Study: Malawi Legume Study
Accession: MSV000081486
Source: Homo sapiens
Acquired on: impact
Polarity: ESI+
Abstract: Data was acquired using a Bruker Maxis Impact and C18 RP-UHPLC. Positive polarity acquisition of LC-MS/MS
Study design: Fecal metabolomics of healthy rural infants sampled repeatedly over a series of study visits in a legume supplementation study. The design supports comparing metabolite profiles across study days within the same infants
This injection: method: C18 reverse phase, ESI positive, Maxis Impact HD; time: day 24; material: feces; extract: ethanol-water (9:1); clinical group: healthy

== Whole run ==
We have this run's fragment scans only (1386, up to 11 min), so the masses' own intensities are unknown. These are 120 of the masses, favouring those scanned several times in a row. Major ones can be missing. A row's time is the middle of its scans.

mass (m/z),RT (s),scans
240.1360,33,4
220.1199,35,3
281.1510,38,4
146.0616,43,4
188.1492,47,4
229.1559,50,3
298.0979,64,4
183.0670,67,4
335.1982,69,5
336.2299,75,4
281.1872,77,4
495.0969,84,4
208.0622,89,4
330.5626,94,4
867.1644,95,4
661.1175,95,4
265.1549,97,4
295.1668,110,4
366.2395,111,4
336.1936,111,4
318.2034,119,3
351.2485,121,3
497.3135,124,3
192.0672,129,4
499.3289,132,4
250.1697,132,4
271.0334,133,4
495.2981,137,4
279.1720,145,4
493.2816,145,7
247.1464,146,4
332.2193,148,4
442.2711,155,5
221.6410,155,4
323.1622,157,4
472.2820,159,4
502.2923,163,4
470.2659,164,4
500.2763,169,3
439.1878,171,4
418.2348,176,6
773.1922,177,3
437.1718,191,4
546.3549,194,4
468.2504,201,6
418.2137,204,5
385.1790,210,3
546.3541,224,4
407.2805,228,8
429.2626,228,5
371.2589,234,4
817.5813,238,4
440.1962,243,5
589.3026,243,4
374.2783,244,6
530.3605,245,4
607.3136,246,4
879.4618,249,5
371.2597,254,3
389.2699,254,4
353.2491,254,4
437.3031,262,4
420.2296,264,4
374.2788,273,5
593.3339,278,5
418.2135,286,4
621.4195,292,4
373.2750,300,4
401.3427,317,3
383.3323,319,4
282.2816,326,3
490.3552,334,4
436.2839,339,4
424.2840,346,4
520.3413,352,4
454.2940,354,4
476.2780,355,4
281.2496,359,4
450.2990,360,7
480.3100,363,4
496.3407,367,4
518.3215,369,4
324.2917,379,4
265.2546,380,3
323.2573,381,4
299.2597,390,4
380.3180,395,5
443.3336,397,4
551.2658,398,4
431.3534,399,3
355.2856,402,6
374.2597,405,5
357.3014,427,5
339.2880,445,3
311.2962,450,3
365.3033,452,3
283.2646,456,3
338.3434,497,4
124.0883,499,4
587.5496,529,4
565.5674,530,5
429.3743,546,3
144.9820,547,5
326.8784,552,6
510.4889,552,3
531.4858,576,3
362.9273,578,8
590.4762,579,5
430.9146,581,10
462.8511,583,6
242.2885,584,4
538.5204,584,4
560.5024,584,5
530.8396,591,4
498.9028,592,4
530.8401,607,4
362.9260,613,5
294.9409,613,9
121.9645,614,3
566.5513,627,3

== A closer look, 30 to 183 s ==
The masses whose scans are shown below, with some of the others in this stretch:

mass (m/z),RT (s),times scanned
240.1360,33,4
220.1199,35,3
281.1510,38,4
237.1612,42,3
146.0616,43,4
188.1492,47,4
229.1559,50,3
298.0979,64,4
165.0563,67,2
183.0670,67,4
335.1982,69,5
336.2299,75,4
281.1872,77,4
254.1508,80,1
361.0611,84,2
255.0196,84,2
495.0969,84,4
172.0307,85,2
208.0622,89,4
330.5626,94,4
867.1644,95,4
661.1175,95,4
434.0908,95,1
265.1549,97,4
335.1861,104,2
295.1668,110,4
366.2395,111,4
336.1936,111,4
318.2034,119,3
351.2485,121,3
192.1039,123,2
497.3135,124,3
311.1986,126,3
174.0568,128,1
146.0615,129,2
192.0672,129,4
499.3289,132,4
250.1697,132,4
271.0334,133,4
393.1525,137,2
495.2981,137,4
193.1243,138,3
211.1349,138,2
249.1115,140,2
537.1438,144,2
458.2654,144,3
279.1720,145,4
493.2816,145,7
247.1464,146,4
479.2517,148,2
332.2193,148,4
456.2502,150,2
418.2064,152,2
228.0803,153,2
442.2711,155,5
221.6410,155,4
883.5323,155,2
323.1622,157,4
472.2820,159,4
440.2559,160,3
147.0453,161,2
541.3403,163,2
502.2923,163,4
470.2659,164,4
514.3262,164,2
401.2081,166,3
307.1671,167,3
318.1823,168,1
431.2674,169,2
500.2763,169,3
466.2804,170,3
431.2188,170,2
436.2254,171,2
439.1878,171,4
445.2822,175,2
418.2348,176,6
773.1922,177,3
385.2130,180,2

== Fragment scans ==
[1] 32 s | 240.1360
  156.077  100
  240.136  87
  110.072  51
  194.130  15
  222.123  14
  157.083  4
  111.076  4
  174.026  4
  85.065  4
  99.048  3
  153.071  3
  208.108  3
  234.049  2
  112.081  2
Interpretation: Likely formula C11H17N3O3 ([M+H]+, ion C11H18N3O3+). Confidence 0.96. Likely class: Carboxylic acids and derivatives.
Possible structures for C11H17N3O3 [M+H]+ (probability): CC(C)CC(=O)NC(Cc1cnc[nH]1)C(=O)O, p=11%; 3-(1H-imidazol-5-yl)-2-(pentanoylamino)propanoic acid, CCCCC(=O)NC(Cc1cnc[nH]1)C(=O)O (in silico), p=4%; other, p=85%
Assigned peaks: m/z 110.072 C5H8N3+; m/z 156.077 C6H10N3O2+; m/z 194.130 C10H16N3O+; m/z 222.123 C11H16N3O2+; m/z 240.136 C11H18N3O3+ precursor

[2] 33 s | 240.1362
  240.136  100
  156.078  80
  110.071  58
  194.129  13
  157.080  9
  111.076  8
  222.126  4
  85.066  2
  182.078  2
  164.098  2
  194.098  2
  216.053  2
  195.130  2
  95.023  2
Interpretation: Likely formula C11H17N3O3 ([M+H]+, ion C11H18N3O3+). Confidence 0.97. Likely class: Carboxylic acids and derivatives.
Possible structures for C11H17N3O3 [M+H]+ (probability): CC(C)CC(=O)NC(Cc1cnc[nH]1)C(=O)O, p=11%; 3-(1H-imidazol-5-yl)-2-(pentanoylamino)propanoic acid, CCCCC(=O)NC(Cc1cnc[nH]1)C(=O)O (in silico), p=4%; other, p=85%
Assigned peaks: m/z 110.071 C5H8N3+; m/z 156.078 C6H10N3O2+; m/z 194.129 C10H16N3O+; m/z 222.126 C11H16N3O2+; m/z 240.136 C11H18N3O3+ precursor

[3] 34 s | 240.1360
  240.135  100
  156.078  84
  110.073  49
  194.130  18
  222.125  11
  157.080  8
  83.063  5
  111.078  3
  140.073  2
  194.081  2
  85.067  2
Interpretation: Likely formula C11H17N3O3 ([M+H]+, ion C11H18N3O3+). Confidence 0.97. Likely class: Carboxylic acids and derivatives.
Possible structures for C11H17N3O3 [M+H]+ (probability): CC(C)CC(=O)NC(Cc1cnc[nH]1)C(=O)O, p=11%; 3-(1H-imidazol-5-yl)-2-(pentanoylamino)propanoic acid, CCCCC(=O)NC(Cc1cnc[nH]1)C(=O)O (in silico), p=4%; other, p=85%
Assigned peaks: m/z 110.073 C5H8N3+; m/z 156.078 C6H10N3O2+; m/z 194.130 C10H16N3O+; m/z 222.125 C11H16N3O2+; m/z 240.135 C11H18N3O3+ precursor

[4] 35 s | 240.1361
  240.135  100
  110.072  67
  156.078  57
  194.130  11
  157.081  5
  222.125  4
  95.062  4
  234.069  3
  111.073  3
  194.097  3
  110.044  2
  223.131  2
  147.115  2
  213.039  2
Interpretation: Likely formula C11H17N3O3 ([M+H]+, ion C11H18N3O3+). Confidence 0.97. Likely class: Carboxylic acids and derivatives.
Possible structures for C11H17N3O3 [M+H]+ (probability): CC(C)CC(=O)NC(Cc1cnc[nH]1)C(=O)O, p=11%; 3-(1H-imidazol-5-yl)-2-(pentanoylamino)propanoic acid, CCCCC(=O)NC(Cc1cnc[nH]1)C(=O)O (in silico), p=4%; other, p=85%
Assigned peaks: m/z 95.062 C5H7N2+; m/z 110.072 C5H8N3+; m/z 156.078 C6H10N3O2+; m/z 194.130 C10H16N3O+; m/z 222.125 C11H16N3O2+; m/z 240.135 C11H18N3O3+ precursor

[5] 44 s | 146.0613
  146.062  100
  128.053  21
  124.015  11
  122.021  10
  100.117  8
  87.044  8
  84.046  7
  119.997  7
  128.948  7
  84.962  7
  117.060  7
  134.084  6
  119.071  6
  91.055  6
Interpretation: Best ion formula, uncertain: C9H8NO+. A better scan would help confirm this.

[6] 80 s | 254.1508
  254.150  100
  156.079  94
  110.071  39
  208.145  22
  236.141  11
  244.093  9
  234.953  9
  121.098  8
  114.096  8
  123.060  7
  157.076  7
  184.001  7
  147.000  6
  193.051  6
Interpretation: Likely 2-(hexanoylamino)-3-(1H-imidazol-5-yl)propanoic acid, CCCCCC(=O)NC(Cc1cnc[nH]1)C(=O)O or a close isomer (C12H19N3O3, [M+H]+). Confidence 0.74. Likely class: Carboxylic acids and derivatives.
Possible structures for C12H19N3O3 [M+H]+ (probability): 2-(hexanoylamino)-3-(1H-imidazol-5-yl)propanoic acid, CCCCCC(=O)NC(Cc1cnc[nH]1)C(=O)O, p=15%; CC(C)CCC(=O)NC(Cc1cnc[nH]1)C(=O)O (in silico), p=10%; CC(C)C(C)C(=O)NC(Cc1cnc[nH]1)C(=O)O, p=5%; CC(C)(C)CC(=O)NC(Cc1cnc[nH]1)C(=O)O, p=4%; other, p=66%
Assigned peaks: m/z 110.071 C5H8N3+; m/z 121.098 C4H13N2O2+; m/z 157.076 C10H9N2+; m/z 208.145 C11H18N3O+; m/z 236.141 C12H18N3O2+; m/z 254.150 C12H20N3O3+ precursor

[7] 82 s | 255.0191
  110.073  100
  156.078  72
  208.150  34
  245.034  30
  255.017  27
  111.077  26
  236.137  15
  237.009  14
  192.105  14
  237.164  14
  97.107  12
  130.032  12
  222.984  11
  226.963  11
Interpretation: Losses from the precursor: H2O to 237.009.

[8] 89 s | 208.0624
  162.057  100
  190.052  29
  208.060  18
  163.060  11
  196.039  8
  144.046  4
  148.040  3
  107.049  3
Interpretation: Likely formula C10H9NO4 ([M+H]+, ion C10H10NO4+). Confidence 0.96.
Possible structures for C10H9NO4 [M+H]+ (probability): 2-(6-hydroxy-2-oxo-1,3-dihydroindol-3-yl)acetic acid, O=C(O)CC1C(=O)Nc2cc(O)ccc21, p=8%; 2-(7-hydroxy-2-oxo-1,3-dihydroindol-3-yl)acetic acid, O=C(O)CC1C(=O)Nc2c(O)cccc21, p=7%; 2-(5-hydroxy-2-oxo-1,3-dihydroindol-3-yl)acetic acid, O=C(O)CC1C(=O)Nc2ccc(O)cc21 (in silico), p=5%; other, p=80%
Assigned peaks: m/z 162.057 C9H8NO2+; m/z 190.052 C10H8NO3+; m/z 208.060 C10H10NO4+ precursor

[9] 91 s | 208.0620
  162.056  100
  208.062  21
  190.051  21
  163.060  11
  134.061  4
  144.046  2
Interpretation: The ion is C10H10NO4+. Confidence 1.00.
Assigned peaks: m/z 134.061 C8H8NO+; m/z 162.056 C9H8NO2+; m/z 190.051 C10H8NO3+; m/z 208.062 C10H10NO4+ precursor

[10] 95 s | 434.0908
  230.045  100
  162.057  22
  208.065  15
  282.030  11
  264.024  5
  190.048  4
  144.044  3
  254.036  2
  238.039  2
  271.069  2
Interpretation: Tentative formulas, best first: C20H20NO8S+ 0.32.

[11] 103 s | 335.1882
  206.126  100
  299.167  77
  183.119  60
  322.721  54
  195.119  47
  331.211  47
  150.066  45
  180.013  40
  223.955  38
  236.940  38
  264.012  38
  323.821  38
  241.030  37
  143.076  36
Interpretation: Best ion formula, uncertain: C19H27O5+. A better scan would help confirm this. Much of the strong signal is not assigned to this ion.

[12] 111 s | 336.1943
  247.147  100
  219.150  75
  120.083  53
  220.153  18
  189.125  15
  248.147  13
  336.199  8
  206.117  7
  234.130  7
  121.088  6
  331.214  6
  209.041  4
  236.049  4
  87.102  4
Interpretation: Likely formula C17H25N3O4 ([M+H]+, ion C17H26N3O4+). Confidence 0.94.
Possible structures for C17H25N3O4 [M+H]+ (probability): Phe-Val-Ala, CC(NC(=O)C(NC(=O)C(N)Cc1ccccc1)C(C)C)C(=O)O, p=38%; other, p=62%
Assigned peaks: m/z 120.083 C8H10N+; m/z 189.125 C8H17N2O3+; m/z 206.117 C12H16NO2+; m/z 219.150 C13H19N2O+; m/z 247.147 C14H19N2O2+

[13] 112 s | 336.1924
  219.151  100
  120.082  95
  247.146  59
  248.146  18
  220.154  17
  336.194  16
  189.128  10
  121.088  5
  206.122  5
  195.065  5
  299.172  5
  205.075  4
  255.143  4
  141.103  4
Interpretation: Likely formula C17H25N3O4 ([M+H]+, ion C17H26N3O4+). Confidence 0.96.
Possible structures for C17H25N3O4 [M+H]+ (probability): Phe-Val-Ala, CC(NC(=O)C(NC(=O)C(N)Cc1ccccc1)C(C)C)C(=O)O, p=38%; other, p=62%
Assigned peaks: m/z 120.082 C8H10N+; m/z 141.103 C7H13N2O+; m/z 189.128 C13H17O+; m/z 219.151 C13H19N2O+; m/z 247.146 C14H19N2O2+; m/z 336.194 C17H26N3O4+ precursor

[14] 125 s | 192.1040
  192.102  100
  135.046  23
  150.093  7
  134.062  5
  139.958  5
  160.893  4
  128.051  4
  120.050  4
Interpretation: The ion is C11H14NO2+. Confidence 0.92.
Assigned peaks: m/z 128.051 C9H6N+; m/z 134.062 C8H8NO+; m/z 135.046 C8H7O2+; m/z 150.093 C9H12NO+; m/z 192.102 C11H14NO2+ precursor

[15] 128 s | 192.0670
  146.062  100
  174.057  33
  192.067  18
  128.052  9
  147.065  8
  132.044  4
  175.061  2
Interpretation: [M+H]+ of C10H9NO3, probably (2-oxo-2,3-dihydro-1H-indol-3-yl)acetic acid, O=C(O)CC1C(O)=Nc2ccccc21. Confidence 0.78.
Possible structures for C10H9NO3 [M+H]+ (probability): (2-oxo-2,3-dihydro-1H-indol-3-yl)acetic acid, O=C(O)CC1C(O)=Nc2ccccc21, p=78%; 4-hydroxy-1,2-dihydroquinoline-2-carboxylic acid, O=C(O)C1C=C(O)c2ccccc2N1, p=3%; other, p=19%
Assigned peaks: m/z 128.052 C9H6N+; m/z 146.062 C9H8NO+; m/z 174.057 C10H8NO2+; m/z 192.067 C10H10NO3+ precursor

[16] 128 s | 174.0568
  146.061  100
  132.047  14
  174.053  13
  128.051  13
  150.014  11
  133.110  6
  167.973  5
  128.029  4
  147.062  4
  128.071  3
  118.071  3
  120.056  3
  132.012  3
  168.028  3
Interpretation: Elutes with scan 15, and the two masses fit one molecule, C10H9NO3, as [M+H]+ there and [M+H-H2O]+ here. The ion is then C10H8NO2+.
Possible structures (probability): (2-oxo-2,3-dihydro-1H-indol-3-yl)acetic acid, O=C(O)CC1C(O)=Nc2ccccc21 as [M+H-H2O]+, p=26%; N-Phenylmaleimide, O=C1C=CC(=O)N1c1ccccc1 as [M+H]+, p=4%; other, p=70%
Assigned peaks: m/z 128.051 C9H6N+; m/z 132.047 C8H6NO+; m/z 146.061 C9H8NO+

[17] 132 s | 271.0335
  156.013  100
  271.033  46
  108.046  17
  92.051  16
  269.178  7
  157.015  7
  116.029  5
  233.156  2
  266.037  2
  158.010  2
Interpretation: Putatively sulfamethizole (C9H10N4O2S2, [M+H]+): Cc1nnc(NS(=O)(=O)c2ccc(N)cc2)s1.
Assigned peaks: m/z 92.051 C6H6N+ (*c1ccc(N)cc1); m/z 108.046 C6H6NO+; m/z 116.029 C3H6N3S+; m/z 156.013 C6H6NO2S+ (*S(=O)(=O)c1ccc(N)cc1); m/z 158.010 C6H8NS2+; m/z 271.033 C9H11N4O2S2+ precursor

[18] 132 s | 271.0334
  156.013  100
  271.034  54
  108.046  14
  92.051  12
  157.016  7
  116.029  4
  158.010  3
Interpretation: C9H10N4O2S2, seen as [M+H]+. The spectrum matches sulfamethizole, Cc1nnc(NS(=O)(=O)c2ccc(N)cc2)s1 (MSI level 2).
Assigned peaks: m/z 92.051 C6H6N+ (*c1ccc(N)cc1); m/z 108.046 C6H6NO+; m/z 116.029 C3H6N3S+; m/z 156.013 C6H6NO2S+ (*S(=O)(=O)c1ccc(N)cc1); m/z 158.010 C6H8NS2+; m/z 271.034 C9H11N4O2S2+ precursor

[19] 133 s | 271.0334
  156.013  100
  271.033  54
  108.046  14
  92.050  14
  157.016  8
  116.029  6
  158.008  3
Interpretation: sulfamethizole, C9H10N4O2S2, [M+H]+, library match (level 2). SMILES Cc1nnc(NS(=O)(=O)c2ccc(N)cc2)s1. Compound class: Benzene and substituted derivatives.
Assigned peaks: m/z 92.050 C6H6N+ (*c1ccc(N)cc1); m/z 108.046 C6H6NO+; m/z 116.029 C3H6N3S+; m/z 156.013 C6H6NO2S+ (*S(=O)(=O)c1ccc(N)cc1); m/z 271.033 C9H11N4O2S2+ precursor

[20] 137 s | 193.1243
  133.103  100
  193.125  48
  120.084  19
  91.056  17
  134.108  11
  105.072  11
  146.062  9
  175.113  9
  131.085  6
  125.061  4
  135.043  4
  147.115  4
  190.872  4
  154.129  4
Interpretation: The ion is C12H17O2+. Confidence 1.00.
Possible structures for C12H16O2 [M+H]+ (probability): 8-tricyclo[5.2.1.02,6]dec-4-enyl acetate, CC(=O)OC1CC2CC1C1C=CCC21, p=12%; 3a,4,5,5a,6,7,8,9b-octahydro-3H-benzo[g][1]benzofuran-2-one, O=C1CC2CCC3CCCC=C3C2O1, p=6%; other, p=82%
Assigned peaks: m/z 91.056 C7H7+; m/z 105.072 C8H9+; m/z 125.061 C7H9O2+; m/z 131.085 C10H11+; m/z 133.103 C10H13+; m/z 135.043 C8H7O2+; m/z 175.113 C12H15O+; m/z 193.125 C12H17O2+ precursor

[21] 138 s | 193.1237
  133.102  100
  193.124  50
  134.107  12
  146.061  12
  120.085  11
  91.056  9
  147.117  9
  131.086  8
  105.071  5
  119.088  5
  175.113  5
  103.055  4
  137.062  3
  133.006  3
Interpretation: The ion is C12H17O2+. Confidence 1.00.
Possible structures for C12H16O2 [M+H]+ (probability): 8-tricyclo[5.2.1.02,6]dec-4-enyl acetate, CC(=O)OC1CC2CC1C1C=CCC21, p=11%; 3a,4,5,5a,6,7,8,9b-octahydro-3H-benzo[g][1]benzofuran-2-one, O=C1CC2CCC3CCCC=C3C2O1, p=6%; other, p=83%
Assigned peaks: m/z 91.056 C7H7+; m/z 103.055 C8H7+; m/z 105.071 C8H9+; m/z 131.086 C10H11+; m/z 133.102 C10H13+; m/z 147.117 C11H15+; m/z 175.113 C12H15O+; m/z 193.124 C12H17O2+ precursor

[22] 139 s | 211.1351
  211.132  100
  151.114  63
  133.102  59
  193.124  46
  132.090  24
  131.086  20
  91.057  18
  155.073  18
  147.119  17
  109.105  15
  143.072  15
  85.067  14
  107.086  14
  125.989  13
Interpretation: The ion is C12H19O3+. Confidence 0.98.
Possible structures for C12H18O3 [M+H]+ (probability): Jasmonic acid, CCC=CCC1C(=O)CCC1CC(=O)O, p=17%; 4,7,7-trimethyl-3,4,4a,6,8,8a-hexahydrochromene-2,5-dione, CC1CC(=O)OC2CC(C)(C)CC(=O)C12, p=4%; other, p=79%
Assigned peaks: m/z 85.067 C5H9O+; m/z 107.086 C8H11+; m/z 131.086 C10H11+; m/z 133.102 C10H13+; m/z 143.072 C7H11O3+; m/z 147.119 C11H15+; m/z 151.114 C10H15O+; m/z 155.073 C8H11O3+; m/z 193.124 C12H17O2+

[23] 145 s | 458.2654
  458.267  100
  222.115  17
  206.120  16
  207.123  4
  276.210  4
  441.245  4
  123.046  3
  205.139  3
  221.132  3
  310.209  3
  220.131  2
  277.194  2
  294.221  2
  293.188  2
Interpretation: Likely formula C25H35N3O5 ([M+H]+, ion C25H36N3O5+). Confidence 0.94. Likely class: Phenols.
Assigned peaks: m/z 123.046 C7H7O2+; m/z 206.120 C12H16NO2+; m/z 220.131 C8H18N3O4+; m/z 222.115 C12H16NO3+; m/z 276.210 C16H26N3O+; m/z 293.188 C16H25N2O3+; m/z 441.245 C25H33N2O5+; m/z 458.267 C25H36N3O5+ precursor

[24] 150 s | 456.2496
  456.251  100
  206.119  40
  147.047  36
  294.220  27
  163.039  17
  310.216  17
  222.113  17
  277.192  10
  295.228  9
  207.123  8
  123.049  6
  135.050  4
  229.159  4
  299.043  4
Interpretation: Likely formula C25H33N3O5 ([M+H]+, ion C25H34N3O5+). Confidence 0.94.
Assigned peaks: m/z 163.039 C9H7O3+; m/z 206.119 C12H16NO2+; m/z 222.113 C12H16NO3+; m/z 229.159 C16H21O+; m/z 277.192 C16H25N2O2+; m/z 456.251 C25H34N3O5+ precursor

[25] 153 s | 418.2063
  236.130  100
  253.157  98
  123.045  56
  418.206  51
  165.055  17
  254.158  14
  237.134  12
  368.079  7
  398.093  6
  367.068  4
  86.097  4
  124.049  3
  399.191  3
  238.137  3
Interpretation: Tentative formulas, best first: C23H32NO4S+ 0.31; C19H32NO9+ 0.15.

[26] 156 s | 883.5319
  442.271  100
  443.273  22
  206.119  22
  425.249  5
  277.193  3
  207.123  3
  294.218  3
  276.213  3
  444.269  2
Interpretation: The ion is C50H71N6O8+. Confidence 0.91.
Assigned peaks: m/z 206.119 C12H16NO2+

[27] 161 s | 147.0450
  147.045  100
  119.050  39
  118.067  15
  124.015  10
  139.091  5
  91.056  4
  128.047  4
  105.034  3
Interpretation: The ion is C9H7O2+. Confidence 1.00.
Assigned peaks: m/z 91.056 C7H7+; m/z 105.034 C7H5O+; m/z 119.050 C8H7O+; m/z 147.045 C9H7O2+ precursor

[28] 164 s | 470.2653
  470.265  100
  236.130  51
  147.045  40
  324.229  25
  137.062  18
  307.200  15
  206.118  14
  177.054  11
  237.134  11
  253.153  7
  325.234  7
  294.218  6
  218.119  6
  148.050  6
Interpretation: Likely formula C26H35N3O5 ([M+H]+, ion C26H36N3O5+). Confidence 0.94.
Assigned peaks: m/z 137.062 C8H9O2+; m/z 147.045 C9H7O2+; m/z 206.118 C12H16NO2+; m/z 218.119 C13H16NO2+; m/z 236.130 C13H18NO3+; m/z 294.218 C16H28N3O2+; m/z 324.229 C17H30N3O3+; m/z 470.265 C26H36N3O5+ precursor

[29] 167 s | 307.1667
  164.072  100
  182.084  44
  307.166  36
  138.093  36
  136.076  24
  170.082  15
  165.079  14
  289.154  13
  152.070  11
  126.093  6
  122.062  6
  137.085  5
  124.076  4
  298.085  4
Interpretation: The ion is C16H23N2O4+. Confidence 0.99.
Assigned peaks: m/z 122.062 C7H8NO+; m/z 124.076 C7H10NO+; m/z 126.093 C7H12NO+; m/z 136.076 C8H10NO+; m/z 138.093 C8H12NO+; m/z 152.070 C8H10NO2+; m/z 164.072 C9H10NO2+; m/z 170.082 C8H12NO3+; m/z 182.084 C9H12NO3+; m/z 289.154 C16H21N2O3+

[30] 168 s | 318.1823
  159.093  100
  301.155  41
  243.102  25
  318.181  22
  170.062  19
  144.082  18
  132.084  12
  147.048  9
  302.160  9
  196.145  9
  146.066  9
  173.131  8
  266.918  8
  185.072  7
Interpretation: Likely formula C17H23N3O3 ([M+H]+, ion C17H24N3O3+). Confidence 0.94. Likely class: Carboxylic acids and derivatives.
Possible structures for C17H23N3O3 [M+H]+ (probability): tryptophylisoleucine, CCC(C)C(NC(=O)C(N)Cc1c[nH]c2ccccc12)C(=O)O, p=38%; CC(C)CC(NC(=O)C(N)Cc1c[nH]c2ccccc12)C(=O)O, p=23%; COC(=O)C(NC(=O)C(N)Cc1c[nH]c2ccccc12)C(C)C (in silico), p=3%; other, p=36%
Assigned peaks: m/z 144.082 C10H10N+; m/z 159.093 C10H11N2+; m/z 170.062 C11H8NO+; m/z 173.131 C8H17N2O2+; m/z 185.072 C11H9N2O+; m/z 196.145 C10H18N3O+; m/z 243.102 C15H15O3+; m/z 301.155 C17H21N2O3+; m/z 318.181 C17H24N3O3+ precursor

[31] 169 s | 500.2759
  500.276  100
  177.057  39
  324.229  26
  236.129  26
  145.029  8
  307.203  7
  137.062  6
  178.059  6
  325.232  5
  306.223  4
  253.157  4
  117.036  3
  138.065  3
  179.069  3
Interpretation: Likely formula C27H37N3O6 ([M+H]+, ion C27H38N3O6+). Confidence 0.96.
Possible structures for C27H37N3O6 [M+H]+ (probability): COc1cc(C=CC(=O)NCCCCNCCCNC(=O)CCc2ccc(O)c(OC)c2)ccc1O (in silico), p=9%; COc1cc(C=CC(=O)N(CCCCN)CCCNC(=O)CCc2ccc(O)c(OC)c2)ccc1O (in silico), p=5%; other, p=86%
Assigned peaks: m/z 137.062 C8H9O2+; m/z 145.029 C9H5O2+; m/z 177.057 C10H9O3+; m/z 236.129 C13H18NO3+; m/z 253.157 C13H21N2O3+; m/z 306.223 C22H28N+; m/z 307.203 C17H27N2O3+; m/z 324.229 C17H30N3O3+; m/z 500.276 C27H38N3O6+ precursor

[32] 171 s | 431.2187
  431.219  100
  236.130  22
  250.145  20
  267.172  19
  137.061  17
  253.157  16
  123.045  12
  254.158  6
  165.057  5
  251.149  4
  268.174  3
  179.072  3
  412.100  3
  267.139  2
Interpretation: Likely formula C23H30N2O6 ([M+H]+, ion C23H31N2O6+). Confidence 0.98. Likely class: Phenols.
Possible structures for C23H30N2O6 [M+H]+ (probability): COc1cc(CCC(=O)NCCCCNC(=O)CCc2ccc(O)c(O)c2)ccc1O (in silico), p=19%; COc1ccc(CCC(=O)NCCCCNC(=O)CCc2ccc(O)c(O)c2)cc1O (in silico), p=4%; other, p=77%
Assigned peaks: m/z 123.045 C7H7O2+; m/z 137.061 C8H9O2+; m/z 165.057 C9H9O3+; m/z 179.072 C10H11O3+; m/z 236.130 C13H18NO3+; m/z 250.145 C14H20NO3+; m/z 253.157 C13H21N2O3+; m/z 267.139 C18H19O2+; m/z 267.172 C14H23N2O3+; m/z 431.219 C23H31N2O6+ precursor

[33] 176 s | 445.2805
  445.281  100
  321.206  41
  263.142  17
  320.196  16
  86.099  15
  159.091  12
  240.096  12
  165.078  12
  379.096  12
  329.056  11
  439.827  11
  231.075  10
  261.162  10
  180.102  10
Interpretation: Small ions: 86.099 C5H12N+. Often a marker: 86.099 (leucine or isoleucine immonium); isomers are possible.

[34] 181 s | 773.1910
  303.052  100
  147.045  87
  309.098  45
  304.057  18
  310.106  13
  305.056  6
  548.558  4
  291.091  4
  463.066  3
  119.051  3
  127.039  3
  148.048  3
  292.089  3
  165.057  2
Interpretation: Likely formula C36H36O19 ([M+H]+, ion C36H37O19+). Confidence 0.94. Likely class: Flavonoids.
Assigned peaks: m/z 147.045 C9H7O2+; m/z 303.052 C15H11O7+; m/z 309.098 C15H17O7+

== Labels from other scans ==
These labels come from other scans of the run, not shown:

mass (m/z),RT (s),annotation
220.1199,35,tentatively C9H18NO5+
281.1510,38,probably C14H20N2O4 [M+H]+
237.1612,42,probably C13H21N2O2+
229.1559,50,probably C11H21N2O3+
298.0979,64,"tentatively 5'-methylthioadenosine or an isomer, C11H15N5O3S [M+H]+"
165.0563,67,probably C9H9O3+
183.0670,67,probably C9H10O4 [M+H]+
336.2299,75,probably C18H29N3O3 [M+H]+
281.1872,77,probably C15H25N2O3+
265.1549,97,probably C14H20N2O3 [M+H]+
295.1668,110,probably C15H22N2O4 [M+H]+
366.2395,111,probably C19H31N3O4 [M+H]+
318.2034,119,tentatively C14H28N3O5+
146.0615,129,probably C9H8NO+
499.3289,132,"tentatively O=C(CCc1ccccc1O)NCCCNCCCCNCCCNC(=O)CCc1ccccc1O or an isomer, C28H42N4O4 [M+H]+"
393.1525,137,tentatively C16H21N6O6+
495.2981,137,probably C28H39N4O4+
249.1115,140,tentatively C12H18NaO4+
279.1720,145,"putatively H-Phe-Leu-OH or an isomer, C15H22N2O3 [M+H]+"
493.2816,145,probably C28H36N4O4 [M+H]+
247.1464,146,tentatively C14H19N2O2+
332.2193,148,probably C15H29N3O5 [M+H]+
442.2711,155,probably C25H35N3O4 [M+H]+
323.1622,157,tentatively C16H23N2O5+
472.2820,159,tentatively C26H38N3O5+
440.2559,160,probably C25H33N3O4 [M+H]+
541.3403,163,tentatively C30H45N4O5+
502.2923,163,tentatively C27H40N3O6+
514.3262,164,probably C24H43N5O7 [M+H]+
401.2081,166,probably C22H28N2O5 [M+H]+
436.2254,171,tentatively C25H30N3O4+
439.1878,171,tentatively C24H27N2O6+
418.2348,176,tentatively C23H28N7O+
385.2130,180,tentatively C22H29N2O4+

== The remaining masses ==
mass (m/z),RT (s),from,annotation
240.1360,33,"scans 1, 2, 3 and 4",probably C11H17N3O3 [M+H]+
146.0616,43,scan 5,tentatively C9H8NO+
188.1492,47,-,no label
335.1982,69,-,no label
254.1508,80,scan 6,"likely 2-(hexanoylamino)-3-(1H-imidazol-5-yl)propanoic acid or an isomer, C12H19N3O3 [M+H]+"
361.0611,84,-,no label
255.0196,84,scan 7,no label
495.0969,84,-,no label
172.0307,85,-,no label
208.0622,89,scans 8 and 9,probably C10H9NO4 [M+H]+
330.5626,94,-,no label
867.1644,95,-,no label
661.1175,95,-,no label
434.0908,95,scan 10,no label
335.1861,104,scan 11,tentatively C19H27O5+ (the spectrum may be mixed)
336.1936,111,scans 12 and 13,probably C17H25N3O4 [M+H]+
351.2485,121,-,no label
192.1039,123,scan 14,C11H14NO2+
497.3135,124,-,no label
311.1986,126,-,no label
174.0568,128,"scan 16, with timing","probably [M+H-H2O]+ of the molecule that gives 192.0672 (likely (2-oxo-2,3-dihydro-1H-indol-3-yl)acetic acid)"
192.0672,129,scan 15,"likely (2-oxo-2,3-dihydro-1H-indol-3-yl)acetic acid, C10H9NO3 [M+H]+"
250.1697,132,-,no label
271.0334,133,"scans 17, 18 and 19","putatively sulfamethizole, C9H10N4O2S2 [M+H]+, often an added standard"
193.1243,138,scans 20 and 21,C12H17O2+
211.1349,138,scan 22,C12H19O3+
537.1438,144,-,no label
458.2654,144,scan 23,probably C25H35N3O5 [M+H]+
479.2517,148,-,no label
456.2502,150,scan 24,probably C25H33N3O5 [M+H]+
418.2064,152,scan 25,no label
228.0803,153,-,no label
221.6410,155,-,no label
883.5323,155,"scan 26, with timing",probably [2M+H]+ of the molecule that gives 442.2711 (C25H35N3O4)
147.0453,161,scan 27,C9H7O2+
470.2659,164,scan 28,probably C26H35N3O5 [M+H]+
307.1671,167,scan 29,C16H23N2O4+
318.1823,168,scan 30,probably C17H23N3O3 [M+H]+
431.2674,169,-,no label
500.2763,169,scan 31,probably C27H37N3O6 [M+H]+
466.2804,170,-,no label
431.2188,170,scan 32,probably C23H30N2O6 [M+H]+
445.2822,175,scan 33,no label
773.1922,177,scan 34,probably C36H36O19 [M+H]+

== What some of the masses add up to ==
- At 129 s, 2 masses probably come from one molecule, likely (2-oxo-2,3-dihydro-1H-indol-3-yl)acetic acid (C10H9NO3): 192.0672 [M+H]+ and 174.0568 [M+H-H2O]+.
- At 155 s, 2 masses probably come from one molecule, C25H35N3O4: 442.2711 [M+H]+ and 883.5323 [2M+H]+.